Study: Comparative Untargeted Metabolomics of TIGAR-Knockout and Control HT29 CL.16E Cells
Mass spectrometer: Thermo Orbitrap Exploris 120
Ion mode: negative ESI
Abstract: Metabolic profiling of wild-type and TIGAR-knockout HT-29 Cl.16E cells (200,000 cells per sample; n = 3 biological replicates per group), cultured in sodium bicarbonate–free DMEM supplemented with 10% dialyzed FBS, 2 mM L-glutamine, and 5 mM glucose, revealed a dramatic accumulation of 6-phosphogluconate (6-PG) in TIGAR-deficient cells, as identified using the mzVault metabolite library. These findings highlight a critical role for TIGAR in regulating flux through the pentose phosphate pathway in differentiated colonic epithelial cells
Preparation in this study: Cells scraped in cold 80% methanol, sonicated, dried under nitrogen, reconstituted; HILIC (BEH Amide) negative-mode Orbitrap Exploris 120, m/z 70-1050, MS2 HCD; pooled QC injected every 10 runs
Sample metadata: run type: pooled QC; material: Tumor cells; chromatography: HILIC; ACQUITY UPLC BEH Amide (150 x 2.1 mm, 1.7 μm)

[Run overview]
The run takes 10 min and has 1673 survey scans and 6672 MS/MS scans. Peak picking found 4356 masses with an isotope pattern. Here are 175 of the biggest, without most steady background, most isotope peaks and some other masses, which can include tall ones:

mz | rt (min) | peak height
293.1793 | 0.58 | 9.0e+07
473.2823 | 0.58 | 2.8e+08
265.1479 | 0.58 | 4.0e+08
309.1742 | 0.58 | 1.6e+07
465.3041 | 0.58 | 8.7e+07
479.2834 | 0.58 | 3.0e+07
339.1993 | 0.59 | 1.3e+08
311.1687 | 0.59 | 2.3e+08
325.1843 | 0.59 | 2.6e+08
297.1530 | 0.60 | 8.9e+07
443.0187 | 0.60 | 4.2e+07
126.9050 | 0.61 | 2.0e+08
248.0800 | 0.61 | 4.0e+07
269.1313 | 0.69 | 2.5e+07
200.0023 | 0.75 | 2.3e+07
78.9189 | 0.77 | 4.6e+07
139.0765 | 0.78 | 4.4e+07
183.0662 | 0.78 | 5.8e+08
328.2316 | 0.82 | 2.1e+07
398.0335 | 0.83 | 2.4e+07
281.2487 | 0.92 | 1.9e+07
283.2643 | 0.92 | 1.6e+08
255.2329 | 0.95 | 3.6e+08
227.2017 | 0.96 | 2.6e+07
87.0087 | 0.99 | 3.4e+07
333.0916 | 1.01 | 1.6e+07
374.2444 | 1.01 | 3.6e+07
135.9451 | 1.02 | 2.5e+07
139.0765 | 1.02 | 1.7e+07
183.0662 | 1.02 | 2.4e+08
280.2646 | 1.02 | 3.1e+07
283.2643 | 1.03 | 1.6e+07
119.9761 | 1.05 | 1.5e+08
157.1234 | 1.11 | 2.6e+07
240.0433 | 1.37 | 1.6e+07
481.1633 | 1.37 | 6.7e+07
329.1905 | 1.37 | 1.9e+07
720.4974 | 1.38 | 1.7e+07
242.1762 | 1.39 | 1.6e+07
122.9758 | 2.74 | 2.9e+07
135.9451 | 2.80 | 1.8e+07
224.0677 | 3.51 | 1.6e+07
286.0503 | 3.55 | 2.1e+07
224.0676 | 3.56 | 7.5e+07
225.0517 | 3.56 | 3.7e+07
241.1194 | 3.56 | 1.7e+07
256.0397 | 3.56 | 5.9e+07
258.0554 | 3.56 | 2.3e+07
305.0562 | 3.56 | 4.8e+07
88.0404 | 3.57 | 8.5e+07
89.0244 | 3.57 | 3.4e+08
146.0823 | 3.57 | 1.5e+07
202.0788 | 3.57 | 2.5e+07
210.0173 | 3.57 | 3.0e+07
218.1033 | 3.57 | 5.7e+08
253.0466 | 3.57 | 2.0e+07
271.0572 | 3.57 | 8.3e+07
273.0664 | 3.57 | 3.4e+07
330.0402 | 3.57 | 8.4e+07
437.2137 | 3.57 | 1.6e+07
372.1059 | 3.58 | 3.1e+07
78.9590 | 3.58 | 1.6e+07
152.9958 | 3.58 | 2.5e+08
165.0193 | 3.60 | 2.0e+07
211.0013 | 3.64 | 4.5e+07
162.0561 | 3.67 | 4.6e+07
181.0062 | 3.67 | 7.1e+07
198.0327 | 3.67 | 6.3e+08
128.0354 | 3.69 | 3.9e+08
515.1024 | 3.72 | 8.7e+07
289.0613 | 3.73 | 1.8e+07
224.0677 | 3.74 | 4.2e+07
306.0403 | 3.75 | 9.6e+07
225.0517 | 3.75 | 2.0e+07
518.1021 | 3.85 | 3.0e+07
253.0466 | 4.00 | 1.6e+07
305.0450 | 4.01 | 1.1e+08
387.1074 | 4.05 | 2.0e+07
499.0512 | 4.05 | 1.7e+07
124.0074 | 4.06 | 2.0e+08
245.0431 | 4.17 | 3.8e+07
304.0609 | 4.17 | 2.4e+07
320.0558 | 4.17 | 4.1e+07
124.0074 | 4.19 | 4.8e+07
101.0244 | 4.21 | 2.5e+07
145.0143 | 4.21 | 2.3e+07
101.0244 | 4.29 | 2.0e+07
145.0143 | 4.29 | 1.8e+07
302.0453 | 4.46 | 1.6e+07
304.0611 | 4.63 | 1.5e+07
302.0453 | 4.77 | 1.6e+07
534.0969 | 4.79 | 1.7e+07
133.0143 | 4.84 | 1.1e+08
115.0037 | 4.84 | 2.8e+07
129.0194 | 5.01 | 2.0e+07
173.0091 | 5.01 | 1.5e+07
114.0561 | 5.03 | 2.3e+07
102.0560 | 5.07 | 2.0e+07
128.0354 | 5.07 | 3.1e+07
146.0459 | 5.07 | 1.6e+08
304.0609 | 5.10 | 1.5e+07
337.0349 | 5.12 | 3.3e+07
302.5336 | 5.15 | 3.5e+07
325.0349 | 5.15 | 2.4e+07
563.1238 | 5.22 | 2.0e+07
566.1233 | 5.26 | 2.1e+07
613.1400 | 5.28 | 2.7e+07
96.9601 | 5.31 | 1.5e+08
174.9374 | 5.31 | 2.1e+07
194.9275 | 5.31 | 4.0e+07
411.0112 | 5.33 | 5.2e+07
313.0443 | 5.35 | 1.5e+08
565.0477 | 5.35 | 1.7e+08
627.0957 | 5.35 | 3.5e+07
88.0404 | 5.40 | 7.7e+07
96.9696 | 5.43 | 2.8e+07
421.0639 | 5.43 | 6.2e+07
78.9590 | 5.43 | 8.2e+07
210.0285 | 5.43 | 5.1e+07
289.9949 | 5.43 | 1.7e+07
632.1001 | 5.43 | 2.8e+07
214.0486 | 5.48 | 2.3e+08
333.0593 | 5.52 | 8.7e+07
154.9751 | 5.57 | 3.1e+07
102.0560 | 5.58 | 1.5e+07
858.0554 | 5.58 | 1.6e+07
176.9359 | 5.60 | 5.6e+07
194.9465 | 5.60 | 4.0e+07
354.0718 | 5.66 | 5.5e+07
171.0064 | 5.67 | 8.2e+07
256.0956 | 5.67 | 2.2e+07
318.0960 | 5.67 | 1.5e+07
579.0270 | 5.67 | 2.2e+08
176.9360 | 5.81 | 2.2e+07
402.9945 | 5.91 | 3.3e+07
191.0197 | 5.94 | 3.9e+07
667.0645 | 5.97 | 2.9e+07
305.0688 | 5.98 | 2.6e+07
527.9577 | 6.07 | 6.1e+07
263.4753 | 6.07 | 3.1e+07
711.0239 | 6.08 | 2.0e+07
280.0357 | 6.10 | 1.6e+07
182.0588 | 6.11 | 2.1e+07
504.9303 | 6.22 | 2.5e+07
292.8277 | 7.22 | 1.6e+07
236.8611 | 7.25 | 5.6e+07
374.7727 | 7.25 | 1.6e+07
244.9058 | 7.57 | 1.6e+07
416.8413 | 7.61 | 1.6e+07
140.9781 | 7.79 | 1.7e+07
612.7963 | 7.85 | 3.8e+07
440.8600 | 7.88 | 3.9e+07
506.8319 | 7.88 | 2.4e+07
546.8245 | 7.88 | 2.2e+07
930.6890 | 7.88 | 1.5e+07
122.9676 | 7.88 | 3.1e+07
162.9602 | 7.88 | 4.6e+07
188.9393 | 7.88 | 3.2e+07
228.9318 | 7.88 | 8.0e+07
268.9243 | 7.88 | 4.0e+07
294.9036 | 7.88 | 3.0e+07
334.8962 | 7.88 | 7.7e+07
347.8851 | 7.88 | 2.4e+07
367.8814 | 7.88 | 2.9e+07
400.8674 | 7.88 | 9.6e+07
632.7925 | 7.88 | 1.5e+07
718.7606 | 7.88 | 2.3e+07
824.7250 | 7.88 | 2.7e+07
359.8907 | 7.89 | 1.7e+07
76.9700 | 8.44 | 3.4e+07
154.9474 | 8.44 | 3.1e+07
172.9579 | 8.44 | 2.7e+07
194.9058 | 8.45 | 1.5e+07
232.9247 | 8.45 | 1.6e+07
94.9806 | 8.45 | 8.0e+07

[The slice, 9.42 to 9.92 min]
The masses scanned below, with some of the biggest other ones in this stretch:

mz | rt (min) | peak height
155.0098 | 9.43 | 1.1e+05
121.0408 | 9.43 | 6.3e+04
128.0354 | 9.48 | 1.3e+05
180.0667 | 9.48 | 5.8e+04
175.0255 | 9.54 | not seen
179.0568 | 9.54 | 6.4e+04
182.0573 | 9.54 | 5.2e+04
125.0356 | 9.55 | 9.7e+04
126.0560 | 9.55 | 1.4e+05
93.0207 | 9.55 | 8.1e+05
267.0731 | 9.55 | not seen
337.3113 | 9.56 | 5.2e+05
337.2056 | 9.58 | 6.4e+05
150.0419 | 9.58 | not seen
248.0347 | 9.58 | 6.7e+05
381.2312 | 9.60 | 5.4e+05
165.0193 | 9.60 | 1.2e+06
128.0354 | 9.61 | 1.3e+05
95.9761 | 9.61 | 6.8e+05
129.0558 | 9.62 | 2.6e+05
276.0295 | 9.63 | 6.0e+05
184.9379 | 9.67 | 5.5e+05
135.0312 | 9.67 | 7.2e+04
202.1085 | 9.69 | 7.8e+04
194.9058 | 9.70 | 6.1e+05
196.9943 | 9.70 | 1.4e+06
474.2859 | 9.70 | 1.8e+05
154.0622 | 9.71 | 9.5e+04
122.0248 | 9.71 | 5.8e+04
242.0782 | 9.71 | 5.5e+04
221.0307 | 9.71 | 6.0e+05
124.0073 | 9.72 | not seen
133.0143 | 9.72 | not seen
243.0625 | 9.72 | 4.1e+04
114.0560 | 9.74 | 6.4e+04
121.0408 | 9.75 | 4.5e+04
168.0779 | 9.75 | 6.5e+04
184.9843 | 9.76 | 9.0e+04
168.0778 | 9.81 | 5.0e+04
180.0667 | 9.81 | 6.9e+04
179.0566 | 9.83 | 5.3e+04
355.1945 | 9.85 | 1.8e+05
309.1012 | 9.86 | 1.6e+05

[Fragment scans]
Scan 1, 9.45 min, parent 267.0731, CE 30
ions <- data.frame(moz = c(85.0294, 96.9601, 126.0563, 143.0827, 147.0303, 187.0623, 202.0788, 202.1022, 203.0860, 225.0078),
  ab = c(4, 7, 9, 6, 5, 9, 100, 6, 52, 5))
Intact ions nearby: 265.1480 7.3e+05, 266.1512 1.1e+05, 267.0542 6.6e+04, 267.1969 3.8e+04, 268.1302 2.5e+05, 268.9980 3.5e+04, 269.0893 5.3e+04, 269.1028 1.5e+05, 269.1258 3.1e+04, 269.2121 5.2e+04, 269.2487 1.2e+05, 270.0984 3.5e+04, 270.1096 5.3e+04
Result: By mass alone: 147.0303 C5H7O5-, 143.0827 C6H11N2O2-, 126.0563 C6H8NO2-. No confident formula. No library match.

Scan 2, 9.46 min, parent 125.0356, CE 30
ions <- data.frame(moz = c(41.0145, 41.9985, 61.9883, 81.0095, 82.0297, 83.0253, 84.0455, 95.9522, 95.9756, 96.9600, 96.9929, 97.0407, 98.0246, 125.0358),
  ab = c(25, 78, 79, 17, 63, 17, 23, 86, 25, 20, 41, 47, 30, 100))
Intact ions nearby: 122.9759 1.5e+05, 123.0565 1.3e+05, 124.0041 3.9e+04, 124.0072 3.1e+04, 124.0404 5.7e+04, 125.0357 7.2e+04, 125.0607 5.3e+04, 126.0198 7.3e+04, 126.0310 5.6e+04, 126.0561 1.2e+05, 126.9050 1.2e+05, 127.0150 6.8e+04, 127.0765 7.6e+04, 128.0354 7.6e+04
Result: The ion is C5H5N2O2-.
Peak formulas, by exact mass: m/z 41.9985 CNO- loss of C4H5NO | m/z 81.0095 C3HN2O- loss of C2H4O | m/z 82.0297 C4H4NO- loss of HNCO | m/z 83.0253 C3H3N2O- loss of C2H2O | m/z 97.0407 C4H5N2O- loss of CO | m/z 98.0246 C4H4NO2- loss of HCN | m/z 125.0358 C5H5N2O2- precursor

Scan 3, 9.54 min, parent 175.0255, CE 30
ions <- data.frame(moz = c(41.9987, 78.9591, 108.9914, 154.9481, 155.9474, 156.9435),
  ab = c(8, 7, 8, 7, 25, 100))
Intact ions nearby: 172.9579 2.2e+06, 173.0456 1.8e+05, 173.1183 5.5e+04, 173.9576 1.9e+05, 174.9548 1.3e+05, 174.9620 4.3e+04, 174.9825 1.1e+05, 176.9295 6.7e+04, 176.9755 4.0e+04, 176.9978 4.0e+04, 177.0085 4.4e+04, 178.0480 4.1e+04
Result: Reads as inorganic or metal-containing ion.

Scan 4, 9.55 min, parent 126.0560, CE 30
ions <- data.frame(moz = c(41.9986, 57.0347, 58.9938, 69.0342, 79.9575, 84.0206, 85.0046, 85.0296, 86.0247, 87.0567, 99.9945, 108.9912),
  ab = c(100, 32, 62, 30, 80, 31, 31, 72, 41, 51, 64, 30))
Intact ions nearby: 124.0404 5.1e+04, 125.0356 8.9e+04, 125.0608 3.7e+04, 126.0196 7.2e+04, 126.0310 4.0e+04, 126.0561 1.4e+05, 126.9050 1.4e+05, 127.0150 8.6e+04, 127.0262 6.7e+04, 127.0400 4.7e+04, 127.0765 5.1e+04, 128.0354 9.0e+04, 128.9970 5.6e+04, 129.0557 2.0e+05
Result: Likely formula C6H9NO2 ([M-H]-, ion C6H8NO2-). Some main peaks are unassigned, so the spectrum may be mixed.

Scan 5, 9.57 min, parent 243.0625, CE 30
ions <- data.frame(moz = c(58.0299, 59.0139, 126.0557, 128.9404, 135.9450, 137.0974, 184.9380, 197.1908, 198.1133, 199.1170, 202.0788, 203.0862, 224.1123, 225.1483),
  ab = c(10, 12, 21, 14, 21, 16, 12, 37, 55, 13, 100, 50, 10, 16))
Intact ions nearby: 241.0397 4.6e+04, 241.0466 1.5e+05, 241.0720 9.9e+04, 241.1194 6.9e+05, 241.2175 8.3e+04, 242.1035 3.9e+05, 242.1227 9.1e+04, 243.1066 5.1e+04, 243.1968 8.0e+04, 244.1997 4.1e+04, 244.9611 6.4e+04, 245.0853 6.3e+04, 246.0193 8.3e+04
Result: Tentative composition C9H11N2O6-. This ion alone may not settle the call. Some main peaks are unassigned, so the spectrum may be mixed.

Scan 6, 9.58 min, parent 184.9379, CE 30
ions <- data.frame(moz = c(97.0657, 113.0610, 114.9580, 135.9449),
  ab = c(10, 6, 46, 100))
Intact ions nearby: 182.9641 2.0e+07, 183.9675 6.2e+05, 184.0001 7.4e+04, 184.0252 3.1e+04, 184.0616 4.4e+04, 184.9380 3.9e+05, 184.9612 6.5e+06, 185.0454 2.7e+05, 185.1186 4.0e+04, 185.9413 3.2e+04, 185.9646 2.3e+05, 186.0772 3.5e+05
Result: No confident formula. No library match. The spectrum may be mixed.

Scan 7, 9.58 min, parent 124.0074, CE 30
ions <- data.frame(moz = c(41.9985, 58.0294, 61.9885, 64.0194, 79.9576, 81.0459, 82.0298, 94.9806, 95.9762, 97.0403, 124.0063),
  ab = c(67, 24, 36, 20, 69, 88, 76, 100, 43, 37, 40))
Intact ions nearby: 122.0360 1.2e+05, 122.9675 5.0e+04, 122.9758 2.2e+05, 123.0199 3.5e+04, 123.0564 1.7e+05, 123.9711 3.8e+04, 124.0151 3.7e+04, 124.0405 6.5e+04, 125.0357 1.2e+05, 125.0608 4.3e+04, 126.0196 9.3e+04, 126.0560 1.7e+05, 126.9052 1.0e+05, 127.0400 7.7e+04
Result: The ion is C2H6NO3S-.
Peak formulas, by exact mass: m/z 41.9985 CNO- | m/z 58.0294 C2H4NO- loss of H2O2S | m/z 94.9806 CH3O3S- loss of CH3N | m/z 124.0063 C2H6NO3S- precursor

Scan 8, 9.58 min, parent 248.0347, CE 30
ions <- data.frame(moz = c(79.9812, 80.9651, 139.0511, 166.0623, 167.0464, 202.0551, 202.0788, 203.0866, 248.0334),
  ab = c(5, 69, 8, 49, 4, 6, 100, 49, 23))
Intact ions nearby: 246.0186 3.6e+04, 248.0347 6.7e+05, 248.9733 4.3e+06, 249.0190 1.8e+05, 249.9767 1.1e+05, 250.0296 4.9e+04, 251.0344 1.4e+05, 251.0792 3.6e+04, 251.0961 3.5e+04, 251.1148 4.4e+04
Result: Tentative composition C7H10N3O5S-. Some main peaks are unassigned, so the spectrum may be mixed.

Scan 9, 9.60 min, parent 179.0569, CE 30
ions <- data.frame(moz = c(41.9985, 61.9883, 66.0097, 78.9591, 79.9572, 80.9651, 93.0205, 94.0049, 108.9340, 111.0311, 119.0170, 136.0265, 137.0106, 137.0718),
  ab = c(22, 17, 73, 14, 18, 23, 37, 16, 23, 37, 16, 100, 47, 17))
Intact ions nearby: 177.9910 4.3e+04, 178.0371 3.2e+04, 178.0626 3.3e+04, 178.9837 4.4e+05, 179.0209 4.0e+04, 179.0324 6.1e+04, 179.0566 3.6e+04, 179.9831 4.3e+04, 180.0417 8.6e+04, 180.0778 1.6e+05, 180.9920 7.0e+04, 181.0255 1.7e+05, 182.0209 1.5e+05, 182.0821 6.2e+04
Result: Losses from the precursor: C3H6 to 137.0106. No confident formula. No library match. The spectrum may be mixed.

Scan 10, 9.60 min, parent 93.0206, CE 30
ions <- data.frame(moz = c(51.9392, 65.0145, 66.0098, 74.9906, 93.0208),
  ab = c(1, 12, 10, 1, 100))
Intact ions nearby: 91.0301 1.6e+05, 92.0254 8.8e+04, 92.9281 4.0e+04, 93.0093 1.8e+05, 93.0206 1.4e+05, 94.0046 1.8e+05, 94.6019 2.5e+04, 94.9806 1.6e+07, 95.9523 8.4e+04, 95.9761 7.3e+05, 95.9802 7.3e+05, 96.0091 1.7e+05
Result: Likely formula C3H2N4 ([M-H]-, ion C3HN4-). The spectrum may be mixed.

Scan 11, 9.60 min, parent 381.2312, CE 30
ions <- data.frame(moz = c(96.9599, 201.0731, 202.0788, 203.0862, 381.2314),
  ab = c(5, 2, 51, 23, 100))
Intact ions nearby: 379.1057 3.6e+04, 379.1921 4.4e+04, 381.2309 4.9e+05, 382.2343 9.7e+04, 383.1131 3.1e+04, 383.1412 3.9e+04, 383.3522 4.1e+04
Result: Candidate ion formulas, none certain: C18H37O6S- 0.53. The first would be C18H38O6S as [M-H]-. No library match.

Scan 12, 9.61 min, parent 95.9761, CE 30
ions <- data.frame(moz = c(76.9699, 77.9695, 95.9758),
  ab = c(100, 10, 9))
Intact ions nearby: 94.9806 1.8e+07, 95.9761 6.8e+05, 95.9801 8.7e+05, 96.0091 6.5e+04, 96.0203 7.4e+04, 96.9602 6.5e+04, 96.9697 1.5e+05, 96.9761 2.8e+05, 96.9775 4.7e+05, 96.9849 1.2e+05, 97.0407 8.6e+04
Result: Reads as inorganic or metal-containing ion. The spectrum may be mixed.

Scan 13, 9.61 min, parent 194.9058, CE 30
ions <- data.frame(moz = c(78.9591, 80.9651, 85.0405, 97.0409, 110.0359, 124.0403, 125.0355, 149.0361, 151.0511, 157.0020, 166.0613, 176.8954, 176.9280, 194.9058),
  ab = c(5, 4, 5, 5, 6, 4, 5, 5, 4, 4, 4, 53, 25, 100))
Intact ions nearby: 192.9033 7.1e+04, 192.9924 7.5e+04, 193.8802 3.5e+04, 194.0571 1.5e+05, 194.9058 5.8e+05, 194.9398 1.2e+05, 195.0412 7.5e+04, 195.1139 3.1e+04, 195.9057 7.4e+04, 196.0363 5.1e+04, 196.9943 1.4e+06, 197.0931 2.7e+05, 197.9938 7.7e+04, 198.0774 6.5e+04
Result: Reads as inorganic or metal-containing ion.

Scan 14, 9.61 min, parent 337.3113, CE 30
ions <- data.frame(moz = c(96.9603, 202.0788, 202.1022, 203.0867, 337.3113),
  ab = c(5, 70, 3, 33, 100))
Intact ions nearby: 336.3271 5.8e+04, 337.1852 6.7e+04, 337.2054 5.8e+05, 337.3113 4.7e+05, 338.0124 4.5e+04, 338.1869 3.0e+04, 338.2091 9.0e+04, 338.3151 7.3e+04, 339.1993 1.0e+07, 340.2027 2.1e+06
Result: The ion is C22H41O2-. The spectrum may be mixed.

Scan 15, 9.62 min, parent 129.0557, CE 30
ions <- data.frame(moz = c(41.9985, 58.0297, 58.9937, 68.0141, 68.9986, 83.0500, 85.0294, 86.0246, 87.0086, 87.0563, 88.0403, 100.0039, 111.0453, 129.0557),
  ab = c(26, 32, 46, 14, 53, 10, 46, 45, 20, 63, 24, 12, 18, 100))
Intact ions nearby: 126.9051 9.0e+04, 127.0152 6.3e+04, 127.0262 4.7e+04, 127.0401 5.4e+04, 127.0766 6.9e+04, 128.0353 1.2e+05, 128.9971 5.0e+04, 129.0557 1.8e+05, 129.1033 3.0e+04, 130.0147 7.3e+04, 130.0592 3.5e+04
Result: Losses from the precursor: H2O to 111.0453, C3H6 to 87.0086, CH2O2 to 83.0500. By mass alone: 111.0453 C6H7O2-, 88.0403 C3H6NO2-, 87.0563 C3H7N2O-, 87.0086 C3H3O3-, 86.0246 C3H4NO2-, 85.0294 C4H5O2-, 83.0500 C5H7O-, 68.0141 C3H2NO-, 58.0297 C2H4NO-. No confident formula. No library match.

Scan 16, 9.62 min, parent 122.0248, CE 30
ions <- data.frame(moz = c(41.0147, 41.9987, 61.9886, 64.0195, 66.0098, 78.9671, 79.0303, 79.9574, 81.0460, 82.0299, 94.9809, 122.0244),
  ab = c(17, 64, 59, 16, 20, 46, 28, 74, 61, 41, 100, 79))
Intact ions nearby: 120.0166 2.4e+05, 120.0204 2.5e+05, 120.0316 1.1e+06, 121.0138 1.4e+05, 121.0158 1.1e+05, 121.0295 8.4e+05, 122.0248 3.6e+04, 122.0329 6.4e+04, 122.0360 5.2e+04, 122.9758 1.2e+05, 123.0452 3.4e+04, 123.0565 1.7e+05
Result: Tentative composition C6H4NO2-. The spectrum may be mixed.

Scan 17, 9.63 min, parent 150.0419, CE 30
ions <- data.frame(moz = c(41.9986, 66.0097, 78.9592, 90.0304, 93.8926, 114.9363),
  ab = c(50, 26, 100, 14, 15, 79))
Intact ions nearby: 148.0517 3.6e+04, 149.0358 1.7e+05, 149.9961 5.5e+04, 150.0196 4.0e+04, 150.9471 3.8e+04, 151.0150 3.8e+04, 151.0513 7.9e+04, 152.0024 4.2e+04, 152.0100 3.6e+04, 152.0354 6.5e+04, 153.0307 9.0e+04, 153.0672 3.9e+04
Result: Likely formula C5H5N5O ([M-H]-, ion C5H4N5O-). Some main peaks are unassigned, so the spectrum may be mixed.

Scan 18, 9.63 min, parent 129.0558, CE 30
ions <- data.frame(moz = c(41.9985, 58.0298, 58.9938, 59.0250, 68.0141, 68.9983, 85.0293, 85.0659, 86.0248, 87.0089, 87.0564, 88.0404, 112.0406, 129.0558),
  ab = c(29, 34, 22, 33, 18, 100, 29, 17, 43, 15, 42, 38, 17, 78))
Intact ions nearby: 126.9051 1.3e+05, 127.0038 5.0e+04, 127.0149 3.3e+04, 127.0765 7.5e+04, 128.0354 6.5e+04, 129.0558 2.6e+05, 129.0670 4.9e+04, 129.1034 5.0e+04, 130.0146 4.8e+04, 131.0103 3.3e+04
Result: The ion is C6H9O3-. Some main peaks are unassigned, so the spectrum may be mixed.

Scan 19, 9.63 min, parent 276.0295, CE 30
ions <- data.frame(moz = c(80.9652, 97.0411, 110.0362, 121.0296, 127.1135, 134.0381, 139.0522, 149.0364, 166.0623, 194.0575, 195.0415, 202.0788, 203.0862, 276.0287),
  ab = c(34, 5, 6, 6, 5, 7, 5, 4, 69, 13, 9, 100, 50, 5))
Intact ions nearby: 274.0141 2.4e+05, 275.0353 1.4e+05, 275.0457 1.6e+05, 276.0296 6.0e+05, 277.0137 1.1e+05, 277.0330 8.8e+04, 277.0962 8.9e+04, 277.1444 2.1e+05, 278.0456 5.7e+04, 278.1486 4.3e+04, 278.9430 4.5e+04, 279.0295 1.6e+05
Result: Tentative composition C8H10N3O6S-. Some main peaks are unassigned, so the spectrum may be mixed.

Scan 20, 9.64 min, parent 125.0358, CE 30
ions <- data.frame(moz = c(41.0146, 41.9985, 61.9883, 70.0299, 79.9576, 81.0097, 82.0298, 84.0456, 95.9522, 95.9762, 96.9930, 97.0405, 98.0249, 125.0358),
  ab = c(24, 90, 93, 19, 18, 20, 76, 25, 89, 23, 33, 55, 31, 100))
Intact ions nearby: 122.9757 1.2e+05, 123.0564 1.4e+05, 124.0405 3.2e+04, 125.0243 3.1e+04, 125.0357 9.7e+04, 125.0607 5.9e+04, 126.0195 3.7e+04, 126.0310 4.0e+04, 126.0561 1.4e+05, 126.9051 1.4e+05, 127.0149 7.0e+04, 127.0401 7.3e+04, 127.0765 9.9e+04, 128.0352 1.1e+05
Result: The ion is C5H5N2O2-.
Peak formulas, by exact mass: m/z 41.9985 CNO- loss of C4H5NO | m/z 70.0299 C3H4NO- loss of C2HNO | m/z 81.0097 C3HN2O- loss of C2H4O | m/z 82.0298 C4H4NO- loss of HNCO | m/z 97.0405 C4H5N2O- loss of CO | m/z 98.0249 C4H4NO2- loss of HCN | m/z 125.0358 C5H5N2O2- precursor

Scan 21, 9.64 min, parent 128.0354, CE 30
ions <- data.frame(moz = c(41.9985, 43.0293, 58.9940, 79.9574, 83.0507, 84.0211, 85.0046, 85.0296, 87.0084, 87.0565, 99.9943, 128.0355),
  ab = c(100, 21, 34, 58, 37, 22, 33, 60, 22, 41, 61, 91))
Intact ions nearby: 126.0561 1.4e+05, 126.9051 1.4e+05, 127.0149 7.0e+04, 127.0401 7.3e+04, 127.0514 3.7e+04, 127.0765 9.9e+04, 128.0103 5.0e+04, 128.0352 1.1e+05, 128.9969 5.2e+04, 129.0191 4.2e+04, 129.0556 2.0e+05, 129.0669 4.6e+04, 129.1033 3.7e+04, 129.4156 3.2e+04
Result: The ion is C5H6NO3-.

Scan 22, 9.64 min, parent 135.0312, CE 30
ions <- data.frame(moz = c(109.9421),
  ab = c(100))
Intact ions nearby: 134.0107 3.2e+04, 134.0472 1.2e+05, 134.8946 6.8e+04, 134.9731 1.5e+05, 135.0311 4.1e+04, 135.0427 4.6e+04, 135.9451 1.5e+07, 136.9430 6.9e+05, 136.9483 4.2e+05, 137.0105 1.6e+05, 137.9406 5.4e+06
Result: Tentative composition C5H3N4O-. Some main peaks are unassigned, so the spectrum may be mixed. The spectrum may be mixed.

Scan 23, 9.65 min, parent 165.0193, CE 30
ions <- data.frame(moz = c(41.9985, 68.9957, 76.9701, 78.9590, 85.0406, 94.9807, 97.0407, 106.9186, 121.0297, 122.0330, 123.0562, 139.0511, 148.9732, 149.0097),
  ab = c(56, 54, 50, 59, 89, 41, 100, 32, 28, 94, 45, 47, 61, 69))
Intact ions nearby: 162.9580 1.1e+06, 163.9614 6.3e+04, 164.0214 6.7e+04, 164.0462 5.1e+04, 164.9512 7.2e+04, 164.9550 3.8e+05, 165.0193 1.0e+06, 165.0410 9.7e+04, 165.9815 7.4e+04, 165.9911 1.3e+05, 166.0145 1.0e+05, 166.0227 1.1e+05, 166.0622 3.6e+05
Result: Likely formula C8H6O4 ([M-H]-, ion C8H5O4-). Some main peaks are unassigned, so the spectrum may be mixed.

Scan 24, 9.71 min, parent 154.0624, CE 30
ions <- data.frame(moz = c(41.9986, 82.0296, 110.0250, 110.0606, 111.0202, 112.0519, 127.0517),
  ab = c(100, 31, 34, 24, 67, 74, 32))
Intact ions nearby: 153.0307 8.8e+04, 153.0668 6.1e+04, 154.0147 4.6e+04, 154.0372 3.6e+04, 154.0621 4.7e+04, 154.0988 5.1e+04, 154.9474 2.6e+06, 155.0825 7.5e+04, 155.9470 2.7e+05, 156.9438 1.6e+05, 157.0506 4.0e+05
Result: The ion is C6H8N3O2-.
Peak formulas, by exact mass: m/z 41.9986 CNO- loss of C5H8N2O | m/z 82.0296 C4H4NO- loss of C2H4N2O | m/z 110.0250 C5H4NO2- loss of CH4N2 | m/z 111.0202 C4H3N2O2- loss of C2H5N | m/z 112.0519 C4H6N3O- loss of C2H2O | m/z 127.0517 C5H7N2O2- loss of HCN

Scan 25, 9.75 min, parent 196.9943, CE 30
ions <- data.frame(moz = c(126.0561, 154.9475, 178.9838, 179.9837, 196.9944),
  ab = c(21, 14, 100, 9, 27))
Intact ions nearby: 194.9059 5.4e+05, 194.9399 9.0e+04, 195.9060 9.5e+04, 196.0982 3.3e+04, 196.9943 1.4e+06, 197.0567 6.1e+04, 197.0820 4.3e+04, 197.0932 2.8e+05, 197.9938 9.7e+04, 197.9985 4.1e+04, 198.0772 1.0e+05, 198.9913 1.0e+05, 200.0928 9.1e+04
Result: Losses from the precursor: H2O to 178.9838, C3H6 to 154.9475. Candidate ion formulas, none certain: C5H9O4S2- 0.60. The first would be C5H10O4S2 as [M-H]-. If C5H9O4S2-: peaks explained: 178.9838 C5H7O3S2-, 154.9475 C2H3O4S2-. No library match.

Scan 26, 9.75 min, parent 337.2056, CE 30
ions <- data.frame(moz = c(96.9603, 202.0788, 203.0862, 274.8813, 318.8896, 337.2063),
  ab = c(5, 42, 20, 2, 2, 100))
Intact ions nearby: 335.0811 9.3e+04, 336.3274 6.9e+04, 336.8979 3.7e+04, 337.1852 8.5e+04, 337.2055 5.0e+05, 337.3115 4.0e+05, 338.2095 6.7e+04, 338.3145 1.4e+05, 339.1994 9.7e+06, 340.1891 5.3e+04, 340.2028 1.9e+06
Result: Reads as calcium adduct ion (CaC18H33O3-). The spectrum may be mixed.

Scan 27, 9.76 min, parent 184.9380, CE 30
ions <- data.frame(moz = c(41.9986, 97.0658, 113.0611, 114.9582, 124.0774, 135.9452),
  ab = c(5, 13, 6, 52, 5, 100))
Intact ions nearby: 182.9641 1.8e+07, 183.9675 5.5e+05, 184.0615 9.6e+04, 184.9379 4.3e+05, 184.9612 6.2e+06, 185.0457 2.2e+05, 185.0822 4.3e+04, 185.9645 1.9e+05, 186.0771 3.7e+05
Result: No confident formula. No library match. The spectrum may be mixed.

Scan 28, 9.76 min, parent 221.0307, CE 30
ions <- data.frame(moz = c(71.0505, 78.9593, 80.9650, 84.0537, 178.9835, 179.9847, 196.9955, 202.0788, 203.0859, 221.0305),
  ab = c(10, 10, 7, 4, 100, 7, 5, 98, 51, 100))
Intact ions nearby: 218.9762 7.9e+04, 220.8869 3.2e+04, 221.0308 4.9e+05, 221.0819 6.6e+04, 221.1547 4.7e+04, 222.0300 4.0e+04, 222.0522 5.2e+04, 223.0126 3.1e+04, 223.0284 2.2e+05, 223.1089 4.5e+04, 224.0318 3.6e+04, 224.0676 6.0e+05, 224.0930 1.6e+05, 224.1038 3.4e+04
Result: Losses from the precursor: C3H6 to 178.9835. No confident formula. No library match.

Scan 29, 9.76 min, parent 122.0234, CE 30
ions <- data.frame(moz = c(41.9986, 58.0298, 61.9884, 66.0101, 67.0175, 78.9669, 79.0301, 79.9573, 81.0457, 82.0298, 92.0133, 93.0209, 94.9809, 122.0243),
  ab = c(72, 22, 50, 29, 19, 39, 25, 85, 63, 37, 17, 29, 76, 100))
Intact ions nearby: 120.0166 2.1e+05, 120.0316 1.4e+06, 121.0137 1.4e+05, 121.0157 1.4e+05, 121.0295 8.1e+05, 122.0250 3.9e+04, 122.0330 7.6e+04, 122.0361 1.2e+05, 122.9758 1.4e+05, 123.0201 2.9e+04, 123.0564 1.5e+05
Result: Tentative composition C6H4NO2-. The spectrum may be mixed.

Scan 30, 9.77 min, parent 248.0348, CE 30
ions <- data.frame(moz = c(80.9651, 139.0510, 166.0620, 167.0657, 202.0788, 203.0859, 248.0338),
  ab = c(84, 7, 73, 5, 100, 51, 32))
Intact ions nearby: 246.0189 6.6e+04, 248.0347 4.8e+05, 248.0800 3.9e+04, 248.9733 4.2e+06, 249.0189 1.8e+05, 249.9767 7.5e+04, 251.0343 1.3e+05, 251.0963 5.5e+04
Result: Tentative composition C7H10N3O5S-.
Peak formulas, by exact mass: m/z 80.9651 HO3S- loss of C7H9N3O2 | m/z 139.0510 C6H7N2O2- loss of CH3NO3S | m/z 166.0620 C7H8N3O2- loss of H2O3S | m/z 248.0338 C7H10N3O5S- precursor

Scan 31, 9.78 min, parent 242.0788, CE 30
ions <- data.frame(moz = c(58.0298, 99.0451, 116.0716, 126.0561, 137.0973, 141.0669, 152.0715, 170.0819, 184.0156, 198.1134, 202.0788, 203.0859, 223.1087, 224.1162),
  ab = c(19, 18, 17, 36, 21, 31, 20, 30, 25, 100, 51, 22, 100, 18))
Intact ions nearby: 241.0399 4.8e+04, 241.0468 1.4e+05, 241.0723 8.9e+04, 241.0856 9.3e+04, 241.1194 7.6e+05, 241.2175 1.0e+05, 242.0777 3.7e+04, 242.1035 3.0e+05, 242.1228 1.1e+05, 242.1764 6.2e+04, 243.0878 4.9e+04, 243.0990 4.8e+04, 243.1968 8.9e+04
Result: By mass alone: 170.0819 C8H12NO3-, 152.0715 C8H10NO2-, 141.0669 C6H9N2O2-, 126.0561 C6H8NO2-, 116.0716 C5H10NO2-, 99.0451 C5H7O2-, 58.0298 C2H4NO-. No confident formula. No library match. The spectrum may be mixed.

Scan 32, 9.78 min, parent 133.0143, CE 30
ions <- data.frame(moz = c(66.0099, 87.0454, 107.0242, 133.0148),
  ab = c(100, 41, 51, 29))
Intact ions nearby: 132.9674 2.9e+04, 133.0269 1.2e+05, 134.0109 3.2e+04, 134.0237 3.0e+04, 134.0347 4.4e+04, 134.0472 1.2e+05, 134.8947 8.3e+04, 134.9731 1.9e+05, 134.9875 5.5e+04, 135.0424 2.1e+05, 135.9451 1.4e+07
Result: The ion is C4H5O5-.

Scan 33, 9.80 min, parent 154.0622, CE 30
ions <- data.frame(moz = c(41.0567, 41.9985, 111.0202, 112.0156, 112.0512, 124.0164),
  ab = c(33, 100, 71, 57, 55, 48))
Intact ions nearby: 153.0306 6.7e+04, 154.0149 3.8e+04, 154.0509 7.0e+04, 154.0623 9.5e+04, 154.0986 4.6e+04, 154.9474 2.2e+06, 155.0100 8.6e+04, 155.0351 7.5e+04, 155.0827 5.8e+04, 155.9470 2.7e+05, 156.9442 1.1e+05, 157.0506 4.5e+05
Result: The ion is C6H8N3O2-.
Peak formulas, by exact mass: m/z 41.9985 CNO- loss of C5H8N2O | m/z 111.0202 C4H3N2O2- loss of C2H5N | m/z 112.0156 C3H2N3O2- loss of C3H6 | m/z 112.0512 C4H6N3O- loss of C2H2O

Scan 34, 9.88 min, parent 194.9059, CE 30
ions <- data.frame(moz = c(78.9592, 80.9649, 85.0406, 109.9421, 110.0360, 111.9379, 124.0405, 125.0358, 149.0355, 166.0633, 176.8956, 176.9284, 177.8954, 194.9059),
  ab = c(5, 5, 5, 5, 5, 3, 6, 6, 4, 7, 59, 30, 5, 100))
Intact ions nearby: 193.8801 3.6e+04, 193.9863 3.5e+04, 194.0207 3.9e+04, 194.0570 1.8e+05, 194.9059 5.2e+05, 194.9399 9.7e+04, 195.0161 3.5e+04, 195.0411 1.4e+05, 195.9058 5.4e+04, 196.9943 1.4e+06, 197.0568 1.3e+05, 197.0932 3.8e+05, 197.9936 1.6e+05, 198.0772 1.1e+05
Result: Reads as inorganic or metal-containing ion.

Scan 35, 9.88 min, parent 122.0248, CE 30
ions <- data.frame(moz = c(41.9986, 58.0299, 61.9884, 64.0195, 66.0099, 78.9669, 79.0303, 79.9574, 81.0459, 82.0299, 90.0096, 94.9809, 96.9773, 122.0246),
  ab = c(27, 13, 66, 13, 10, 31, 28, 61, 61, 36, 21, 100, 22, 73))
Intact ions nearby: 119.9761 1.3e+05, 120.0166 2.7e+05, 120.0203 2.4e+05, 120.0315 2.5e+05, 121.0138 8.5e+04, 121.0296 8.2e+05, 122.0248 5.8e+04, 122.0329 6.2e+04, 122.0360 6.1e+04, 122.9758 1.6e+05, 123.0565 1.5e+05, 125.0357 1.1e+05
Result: Tentative composition C6H4NO2-. The spectrum may be mixed.

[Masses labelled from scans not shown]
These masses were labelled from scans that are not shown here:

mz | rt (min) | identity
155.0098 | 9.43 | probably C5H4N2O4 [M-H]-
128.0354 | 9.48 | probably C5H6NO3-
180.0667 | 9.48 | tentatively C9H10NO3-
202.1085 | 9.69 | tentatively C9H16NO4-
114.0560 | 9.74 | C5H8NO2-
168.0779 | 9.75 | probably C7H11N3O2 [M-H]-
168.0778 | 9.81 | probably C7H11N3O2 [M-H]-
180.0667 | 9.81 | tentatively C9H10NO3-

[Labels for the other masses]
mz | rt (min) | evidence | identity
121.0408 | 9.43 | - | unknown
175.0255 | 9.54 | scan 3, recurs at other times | probably an inorganic or metal-containing ion (not in the survey scan, so doubtful) (perhaps background, or a peak's tail)
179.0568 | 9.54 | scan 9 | unknown
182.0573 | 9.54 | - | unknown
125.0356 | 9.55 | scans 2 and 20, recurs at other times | C5H5N2O2- (perhaps background, or a peak's tail)
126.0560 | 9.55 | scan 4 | probably C6H9NO2 [M-H]- (the spectrum may be mixed)
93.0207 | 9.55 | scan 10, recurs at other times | probably C3H2N4 [M-H]- (the spectrum may be mixed) (perhaps background, or a peak's tail)
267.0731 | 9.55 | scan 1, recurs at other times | unknown (perhaps background, or a peak's tail)
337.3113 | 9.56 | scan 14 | probably C22H41O2- (the spectrum may be mixed)
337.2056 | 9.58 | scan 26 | probably a calcium adduct ion
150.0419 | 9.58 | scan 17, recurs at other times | probably C5H5N5O [M-H]- (the spectrum may be mixed) (not in the survey scan, so doubtful) (perhaps background, or a peak's tail)
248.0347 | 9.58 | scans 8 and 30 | tentatively C7H10N3O5S- (the spectrum may be mixed)
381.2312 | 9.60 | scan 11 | unknown
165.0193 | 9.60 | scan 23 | probably C8H6O4 [M-H]- (the spectrum may be mixed)
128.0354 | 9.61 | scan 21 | probably C5H6NO3-
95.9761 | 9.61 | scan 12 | probably an inorganic or metal-containing ion
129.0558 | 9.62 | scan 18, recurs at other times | probably C6H9O3- (the spectrum may be mixed) (perhaps background, or a peak's tail)
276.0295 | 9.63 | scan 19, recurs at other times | tentatively C8H10N3O6S- (the spectrum may be mixed) (perhaps background, or a peak's tail)
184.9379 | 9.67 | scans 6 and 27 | unknown
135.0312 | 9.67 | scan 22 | tentatively C5H3N4O- (the spectrum may be mixed)
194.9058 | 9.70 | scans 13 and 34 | probably an inorganic or metal-containing ion
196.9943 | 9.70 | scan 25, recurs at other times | unknown (perhaps background, or a peak's tail)
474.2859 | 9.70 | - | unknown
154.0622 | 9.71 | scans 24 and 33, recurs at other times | C6H8N3O2- (perhaps background, or a peak's tail)
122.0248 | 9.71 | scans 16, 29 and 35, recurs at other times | tentatively C6H4NO2- (the spectrum may be mixed) (perhaps background, or a peak's tail)
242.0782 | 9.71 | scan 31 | unknown
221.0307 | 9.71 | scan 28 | unknown
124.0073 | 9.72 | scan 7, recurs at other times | C2H6NO3S- (not in the survey scan, so doubtful) (perhaps background, or a peak's tail)
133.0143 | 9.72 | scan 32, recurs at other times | probably C4H5O5- (not in the survey scan, so doubtful) (perhaps background, or a peak's tail)
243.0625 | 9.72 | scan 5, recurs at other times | tentatively C9H11N2O6- (the spectrum may be mixed) (perhaps background, or a peak's tail)
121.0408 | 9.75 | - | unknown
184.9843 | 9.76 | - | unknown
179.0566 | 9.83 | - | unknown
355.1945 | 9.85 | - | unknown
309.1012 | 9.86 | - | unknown